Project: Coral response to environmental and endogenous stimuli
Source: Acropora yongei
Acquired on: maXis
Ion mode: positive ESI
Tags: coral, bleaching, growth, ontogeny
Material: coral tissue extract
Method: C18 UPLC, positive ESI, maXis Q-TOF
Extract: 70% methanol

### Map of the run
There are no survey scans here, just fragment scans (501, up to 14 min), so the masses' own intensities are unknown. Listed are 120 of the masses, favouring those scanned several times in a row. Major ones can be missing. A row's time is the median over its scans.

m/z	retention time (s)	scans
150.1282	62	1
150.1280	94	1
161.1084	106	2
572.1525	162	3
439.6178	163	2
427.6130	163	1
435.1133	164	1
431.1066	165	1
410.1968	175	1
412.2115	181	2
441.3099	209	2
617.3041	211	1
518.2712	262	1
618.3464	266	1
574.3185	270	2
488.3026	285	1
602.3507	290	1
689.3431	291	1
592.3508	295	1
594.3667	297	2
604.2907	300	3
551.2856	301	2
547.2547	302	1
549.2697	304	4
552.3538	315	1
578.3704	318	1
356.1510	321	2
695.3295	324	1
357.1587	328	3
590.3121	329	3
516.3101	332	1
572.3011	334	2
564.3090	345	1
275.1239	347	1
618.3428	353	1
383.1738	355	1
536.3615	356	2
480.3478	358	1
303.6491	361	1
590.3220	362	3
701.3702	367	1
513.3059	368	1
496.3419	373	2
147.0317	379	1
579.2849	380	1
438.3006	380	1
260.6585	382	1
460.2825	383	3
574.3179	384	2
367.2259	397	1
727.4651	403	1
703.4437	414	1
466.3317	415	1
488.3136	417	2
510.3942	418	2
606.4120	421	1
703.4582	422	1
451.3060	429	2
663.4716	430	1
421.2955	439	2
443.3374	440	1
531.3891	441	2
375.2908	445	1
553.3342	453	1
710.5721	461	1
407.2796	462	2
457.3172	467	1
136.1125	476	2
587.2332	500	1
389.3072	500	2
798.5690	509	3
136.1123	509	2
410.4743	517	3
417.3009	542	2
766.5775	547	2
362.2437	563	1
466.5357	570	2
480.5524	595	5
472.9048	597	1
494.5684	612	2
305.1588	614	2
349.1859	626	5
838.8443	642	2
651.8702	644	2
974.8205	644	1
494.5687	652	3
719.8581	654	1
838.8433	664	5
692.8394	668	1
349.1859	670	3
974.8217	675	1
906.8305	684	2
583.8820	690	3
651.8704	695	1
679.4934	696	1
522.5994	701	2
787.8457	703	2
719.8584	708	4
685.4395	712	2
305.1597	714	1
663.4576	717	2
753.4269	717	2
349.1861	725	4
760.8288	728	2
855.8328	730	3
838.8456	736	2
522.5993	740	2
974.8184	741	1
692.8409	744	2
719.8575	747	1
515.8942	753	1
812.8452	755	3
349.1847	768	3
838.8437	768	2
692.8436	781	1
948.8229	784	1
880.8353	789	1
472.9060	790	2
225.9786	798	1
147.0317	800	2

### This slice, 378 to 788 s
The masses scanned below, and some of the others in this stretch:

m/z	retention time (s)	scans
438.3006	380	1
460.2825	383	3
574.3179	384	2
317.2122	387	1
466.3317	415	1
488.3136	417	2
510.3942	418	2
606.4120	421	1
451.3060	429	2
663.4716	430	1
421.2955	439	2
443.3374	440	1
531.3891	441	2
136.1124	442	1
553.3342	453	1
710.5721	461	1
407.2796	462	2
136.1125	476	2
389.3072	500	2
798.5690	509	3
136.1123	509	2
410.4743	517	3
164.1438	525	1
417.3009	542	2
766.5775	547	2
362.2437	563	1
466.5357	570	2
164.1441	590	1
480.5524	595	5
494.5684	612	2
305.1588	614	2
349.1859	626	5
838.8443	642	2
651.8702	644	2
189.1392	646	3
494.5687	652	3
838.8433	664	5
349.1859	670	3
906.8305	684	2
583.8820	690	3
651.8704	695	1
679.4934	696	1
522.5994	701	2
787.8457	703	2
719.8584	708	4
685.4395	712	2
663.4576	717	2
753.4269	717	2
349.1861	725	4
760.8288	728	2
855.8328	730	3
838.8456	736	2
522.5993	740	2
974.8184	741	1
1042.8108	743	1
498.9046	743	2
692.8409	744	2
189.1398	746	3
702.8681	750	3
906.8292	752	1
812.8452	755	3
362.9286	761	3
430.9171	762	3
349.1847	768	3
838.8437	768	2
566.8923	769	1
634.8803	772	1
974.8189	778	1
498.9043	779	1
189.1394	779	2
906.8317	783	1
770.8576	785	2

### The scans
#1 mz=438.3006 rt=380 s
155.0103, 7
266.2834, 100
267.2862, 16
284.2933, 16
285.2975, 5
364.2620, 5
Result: Ion C21H45NO6P+, likely [M+H]+ of C21H44NO6P; structure open. Estimated probability 0.96.
Peak formulas, by exact mass: 155.0103 C3H8O5P+; 266.2834 C18H36N+; 284.2933 C18H38NO+; 364.2620 C18H39NO4P+ (C3H6O2 lost)

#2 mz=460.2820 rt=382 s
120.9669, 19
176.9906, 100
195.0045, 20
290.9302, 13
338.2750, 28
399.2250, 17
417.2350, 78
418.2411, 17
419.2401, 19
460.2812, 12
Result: Elutes with scan 1, and the two masses fit one molecule, C21H44NO6P, as [M+H]+ there and [M+Na]+ here. Tentatively the lipid LPE O-16:1 (C21H44NO6P, [M+Na]+). Estimated probability 0.65.
Peak formulas, by exact mass: 120.9669 C2H2O4P+; 399.2250 C19H37NaO5P+ (C2H7NO lost); 417.2350 C19H39NaO6P+ (C2H5N lost); 460.2812 C21H44NNaO6P+ precursor

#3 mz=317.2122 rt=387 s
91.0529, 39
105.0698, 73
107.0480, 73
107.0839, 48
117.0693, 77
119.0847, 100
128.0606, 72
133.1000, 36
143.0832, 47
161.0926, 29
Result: Composition C20H29O3+; not identified further. Estimated probability 0.93.
Ranked candidates for C20H28O3 [M+H]+: 0.07 15-deoxy-PGJ2, CCCCCC=CC=C1C(=O)C=CC1CC=CCCCC(=O)O; 0.06 5,6-epoxyretinoate, CC(C=CC12OC1(C)CCCC2(C)C)=CC=CC(C)=CC(=O)O; 0.87 none of these
Peak formulas, by exact mass: 91.0529 C7H7+; 105.0698 C8H9+; 107.0480 C7H7O+; 107.0839 C8H11+; 117.0693 C9H9+; 119.0847 C9H11+; 133.1000 C10H13+

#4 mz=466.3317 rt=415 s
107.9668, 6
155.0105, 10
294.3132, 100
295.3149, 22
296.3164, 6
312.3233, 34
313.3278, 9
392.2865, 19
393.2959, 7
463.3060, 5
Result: Ion C23H49NO6P+, likely [M+H]+ of C23H48NO6P; structure open. Estimated probability 0.93. Likely class: Glycerophospholipids.
Ranked candidates for C23H48NO6P [M+H]+: 0.09 CCCCCCCCC=CCCCCCCCCNCCOP(=O)(O)OCC(O)CO (in silico); 0.91 none of these
Peak formulas, by exact mass: 155.0105 C3H8O5P+; 294.3132 C20H40N+; 312.3233 C20H42NO+

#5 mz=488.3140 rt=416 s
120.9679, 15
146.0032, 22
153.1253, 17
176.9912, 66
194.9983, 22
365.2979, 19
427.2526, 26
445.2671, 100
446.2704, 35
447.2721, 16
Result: Appears at about the same time as scan 4, and the two masses fit one molecule, C23H48NO6P, as [M+H]+ there and [M+Na]+ here. Probably LPE O-18:1, C23H48NO6P, as [M+Na]+. Estimated probability 0.71.
Peak formulas, by exact mass: 120.9679 C2H2O4P+; 153.1253 C8H18NaO+; 176.9912 C3H7NaO5P+; 445.2671 C21H43NaO6P+ (C2H5N lost)

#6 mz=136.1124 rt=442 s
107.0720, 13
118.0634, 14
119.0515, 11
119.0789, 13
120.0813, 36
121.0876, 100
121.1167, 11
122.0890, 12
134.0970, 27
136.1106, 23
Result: Composition C9H14N+; not identified further. Estimated probability 1.00.
Peak formulas, by exact mass: 120.0813 C8H10N+ (CH4 lost); 136.1106 C9H14N+ precursor

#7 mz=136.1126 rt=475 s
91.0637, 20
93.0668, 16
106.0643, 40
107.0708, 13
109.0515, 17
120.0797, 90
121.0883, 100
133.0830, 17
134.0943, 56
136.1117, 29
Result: Composition C9H14N+; not identified further. Estimated probability 1.00. Likely class: Pyridines and derivatives.
Peak formulas, by exact mass: 106.0643 C7H8N+ (C2H6 lost); 120.0797 C8H10N+ (CH4 lost); 136.1117 C9H14N+ precursor

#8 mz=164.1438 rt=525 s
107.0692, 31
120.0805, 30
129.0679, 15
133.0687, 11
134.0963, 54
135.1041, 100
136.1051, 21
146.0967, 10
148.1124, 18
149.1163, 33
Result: Ion C11H18N+, likely [M+H]+ of C11H17N; structure open. Estimated probability 0.91.
Peak formulas, by exact mass: 120.0805 C8H10N+ (C3H8 lost); 134.0963 C9H12N+ (C2H6 lost); 148.1124 C10H14N+ (CH4 lost)

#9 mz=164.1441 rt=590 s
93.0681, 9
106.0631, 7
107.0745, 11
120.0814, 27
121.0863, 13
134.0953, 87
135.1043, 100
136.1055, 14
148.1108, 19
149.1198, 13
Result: Ion C11H18N+, likely [M+H]+ of C11H17N; structure open. Estimated probability 0.97. Likely class: Pyridines and derivatives.
Peak formulas, by exact mass: 93.0681 C7H9+ (C4H9N lost); 120.0814 C8H10N+ (C3H8 lost); 134.0953 C9H12N+ (C2H6 lost); 148.1108 C10H14N+ (CH4 lost)

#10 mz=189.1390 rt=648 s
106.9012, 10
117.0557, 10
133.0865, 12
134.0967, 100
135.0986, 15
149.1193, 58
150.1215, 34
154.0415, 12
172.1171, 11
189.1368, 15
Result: Composition C12H17N2+; not identified further. Estimated probability 0.99.
Peak formulas, by exact mass: 134.0967 C9H12N+ (C3H5N lost); 189.1368 C12H17N2+ precursor

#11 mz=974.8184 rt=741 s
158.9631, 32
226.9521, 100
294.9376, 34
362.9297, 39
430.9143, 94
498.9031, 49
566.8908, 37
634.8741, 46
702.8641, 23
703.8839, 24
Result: Tentative composition C63H108NO6+. Some main peaks are unassigned, so the spectrum may be mixed.

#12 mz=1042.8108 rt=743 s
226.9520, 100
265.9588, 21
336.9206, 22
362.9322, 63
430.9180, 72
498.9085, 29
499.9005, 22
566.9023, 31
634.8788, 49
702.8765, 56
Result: Tentative composition C64H109NNaO8+. Another ion of the same compound would help confirm this. Some main peaks are unassigned, so the spectrum may be mixed.

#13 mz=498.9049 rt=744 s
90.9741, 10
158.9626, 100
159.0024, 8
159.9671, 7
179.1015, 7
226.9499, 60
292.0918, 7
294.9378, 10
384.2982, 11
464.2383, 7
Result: Likely salt cluster ion. Estimated probability 0.80.

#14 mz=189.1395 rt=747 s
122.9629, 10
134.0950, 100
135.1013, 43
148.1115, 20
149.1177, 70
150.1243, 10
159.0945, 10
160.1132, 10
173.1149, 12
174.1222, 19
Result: Tentative composition C12H17N2+. A better scan would help confirm this. Some main peaks are unassigned, so the spectrum may be mixed.

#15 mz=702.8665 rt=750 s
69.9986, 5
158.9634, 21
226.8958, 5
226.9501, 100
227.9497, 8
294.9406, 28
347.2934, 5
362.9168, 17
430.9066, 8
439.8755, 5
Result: Likely salt cluster ion. A better scan would help confirm this. Estimated probability 0.76.

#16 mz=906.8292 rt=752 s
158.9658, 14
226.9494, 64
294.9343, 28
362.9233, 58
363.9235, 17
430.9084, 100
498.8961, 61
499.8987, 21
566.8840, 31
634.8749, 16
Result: Likely salt cluster ion. A better scan would help confirm this. Estimated probability 0.88.

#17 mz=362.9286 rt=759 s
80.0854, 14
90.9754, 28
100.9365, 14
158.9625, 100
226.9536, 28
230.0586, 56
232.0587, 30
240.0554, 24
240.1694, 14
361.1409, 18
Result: Likely salt cluster ion. A better scan would help confirm this. Estimated probability 0.73.

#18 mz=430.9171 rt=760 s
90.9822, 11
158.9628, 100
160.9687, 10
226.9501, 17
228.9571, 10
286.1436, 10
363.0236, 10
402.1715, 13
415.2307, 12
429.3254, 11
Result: Likely salt cluster ion. A better scan would help confirm this. Estimated probability 0.78.

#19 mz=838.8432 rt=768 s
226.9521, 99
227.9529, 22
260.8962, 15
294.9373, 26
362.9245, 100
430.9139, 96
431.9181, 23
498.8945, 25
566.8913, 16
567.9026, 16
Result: Likely salt cluster ion. A better scan would help confirm this. Estimated probability 0.67.

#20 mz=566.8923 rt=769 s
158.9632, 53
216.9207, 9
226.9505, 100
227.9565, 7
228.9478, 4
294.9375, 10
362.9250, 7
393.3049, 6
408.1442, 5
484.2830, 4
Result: Likely salt cluster ion. Estimated probability 0.86.

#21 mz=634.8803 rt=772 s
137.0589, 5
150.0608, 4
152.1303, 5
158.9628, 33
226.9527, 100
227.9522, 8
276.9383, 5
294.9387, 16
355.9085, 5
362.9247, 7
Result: Likely salt cluster ion. Estimated probability 0.80.

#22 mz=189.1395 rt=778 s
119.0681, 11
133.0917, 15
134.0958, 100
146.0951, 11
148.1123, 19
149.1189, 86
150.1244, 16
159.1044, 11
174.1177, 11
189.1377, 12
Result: Composition C12H17N2+; not identified further. Estimated probability 0.99.
Peak formulas, by exact mass: 134.0958 C9H12N+ (C3H5N lost); 146.0951 C10H12N+ (C2H5N lost); 148.1123 C10H14N+ (C2H3N lost); 189.1377 C12H17N2+ precursor

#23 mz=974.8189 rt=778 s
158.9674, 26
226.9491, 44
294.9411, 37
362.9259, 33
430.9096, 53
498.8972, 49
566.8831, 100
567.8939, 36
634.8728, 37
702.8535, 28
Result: Tentative composition C63H108NO6+. Some main peaks are unassigned, so the spectrum may be mixed.

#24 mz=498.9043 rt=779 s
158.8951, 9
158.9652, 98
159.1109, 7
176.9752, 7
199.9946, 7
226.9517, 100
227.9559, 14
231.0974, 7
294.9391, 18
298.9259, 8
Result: Likely salt cluster ion. Estimated probability 0.80.

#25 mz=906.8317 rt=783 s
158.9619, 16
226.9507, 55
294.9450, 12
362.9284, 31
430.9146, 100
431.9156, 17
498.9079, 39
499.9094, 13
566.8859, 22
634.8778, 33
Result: Likely salt cluster ion. Estimated probability 0.64.

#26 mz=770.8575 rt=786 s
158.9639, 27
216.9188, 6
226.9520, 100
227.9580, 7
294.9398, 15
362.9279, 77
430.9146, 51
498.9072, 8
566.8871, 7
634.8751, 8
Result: Reads as salt cluster ion (C11H7O18F6Na10+). Estimated probability 0.90.

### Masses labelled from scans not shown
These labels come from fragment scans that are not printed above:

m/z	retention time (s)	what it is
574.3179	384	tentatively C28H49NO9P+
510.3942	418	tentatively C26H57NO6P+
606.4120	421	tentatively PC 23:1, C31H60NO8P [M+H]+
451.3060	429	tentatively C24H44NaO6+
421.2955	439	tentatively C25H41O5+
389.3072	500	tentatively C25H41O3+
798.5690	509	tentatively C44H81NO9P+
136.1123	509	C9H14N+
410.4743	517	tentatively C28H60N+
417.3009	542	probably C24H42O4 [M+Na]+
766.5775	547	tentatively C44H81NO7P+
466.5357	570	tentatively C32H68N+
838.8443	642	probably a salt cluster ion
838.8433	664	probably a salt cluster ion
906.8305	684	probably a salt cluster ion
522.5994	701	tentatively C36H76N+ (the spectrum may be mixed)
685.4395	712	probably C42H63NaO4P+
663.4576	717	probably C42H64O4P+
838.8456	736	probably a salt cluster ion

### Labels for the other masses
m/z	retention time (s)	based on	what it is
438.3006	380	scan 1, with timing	probably [M+H]+ of the molecule that gives 460.2825 (tentatively LPE O-16:1)
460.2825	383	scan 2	tentatively LPE O-16:1, C21H44NO6P [M+Na]+
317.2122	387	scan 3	C20H29O3+
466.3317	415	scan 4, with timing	probably [M+H]+ of the molecule that gives 488.3136 (likely LPE O-18:1)
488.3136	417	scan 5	likely LPE O-18:1, C23H48NO6P [M+Na]+
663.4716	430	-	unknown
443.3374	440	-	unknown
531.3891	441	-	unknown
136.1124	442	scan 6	C9H14N+
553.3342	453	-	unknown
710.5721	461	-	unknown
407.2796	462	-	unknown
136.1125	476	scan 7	C9H14N+
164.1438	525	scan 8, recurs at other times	probably C11H17N [M+H]+ (perhaps background, or a peak's tail)
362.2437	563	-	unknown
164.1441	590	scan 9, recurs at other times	probably C11H17N [M+H]+ (perhaps background, or a peak's tail)
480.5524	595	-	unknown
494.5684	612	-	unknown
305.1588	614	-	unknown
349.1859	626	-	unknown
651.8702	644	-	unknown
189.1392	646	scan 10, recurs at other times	C12H17N2+ (perhaps background, or a peak's tail)
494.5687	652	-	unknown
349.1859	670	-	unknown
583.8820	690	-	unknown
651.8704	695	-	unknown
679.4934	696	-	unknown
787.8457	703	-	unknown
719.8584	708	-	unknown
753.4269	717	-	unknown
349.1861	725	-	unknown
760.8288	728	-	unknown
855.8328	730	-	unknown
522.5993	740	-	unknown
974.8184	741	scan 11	tentatively C63H108NO6+ (the spectrum may be mixed)
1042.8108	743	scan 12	tentatively C64H109NNaO8+ (the spectrum may be mixed)
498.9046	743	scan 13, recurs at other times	probably a salt cluster ion (perhaps background, or a peak's tail)
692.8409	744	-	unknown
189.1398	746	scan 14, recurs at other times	tentatively C12H17N2+ (the spectrum may be mixed) (perhaps background, or a peak's tail)
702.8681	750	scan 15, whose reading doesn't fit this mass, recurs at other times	unknown (perhaps background, or a peak's tail)
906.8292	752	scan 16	probably a salt cluster ion
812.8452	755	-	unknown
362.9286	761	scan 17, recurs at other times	probably a salt cluster ion (perhaps background, or a peak's tail)
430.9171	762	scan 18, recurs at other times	probably a salt cluster ion (perhaps background, or a peak's tail)
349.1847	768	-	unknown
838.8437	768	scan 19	probably a salt cluster ion
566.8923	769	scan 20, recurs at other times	probably a salt cluster ion (perhaps background, or a peak's tail)
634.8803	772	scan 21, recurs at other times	probably a salt cluster ion (perhaps background, or a peak's tail)
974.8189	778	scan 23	tentatively C63H108NO6+ (the spectrum may be mixed)
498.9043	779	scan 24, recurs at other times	probably a salt cluster ion (perhaps background, or a peak's tail)
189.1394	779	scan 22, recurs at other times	C12H17N2+ (perhaps background, or a peak's tail)
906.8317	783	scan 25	probably a salt cluster ion
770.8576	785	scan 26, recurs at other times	probably a salt cluster ion (perhaps background, or a peak's tail)

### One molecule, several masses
- At 383 s, 2 masses probably come from one molecule, tentatively LPE O-16:1 (C21H44NO6P): 460.2825 [M+Na]+ and 438.3006 [M+H]+.
- At 417 s, 2 masses probably come from one molecule, likely LPE O-18:1 (C23H48NO6P): 488.3136 [M+Na]+ and 466.3317 [M+H]+.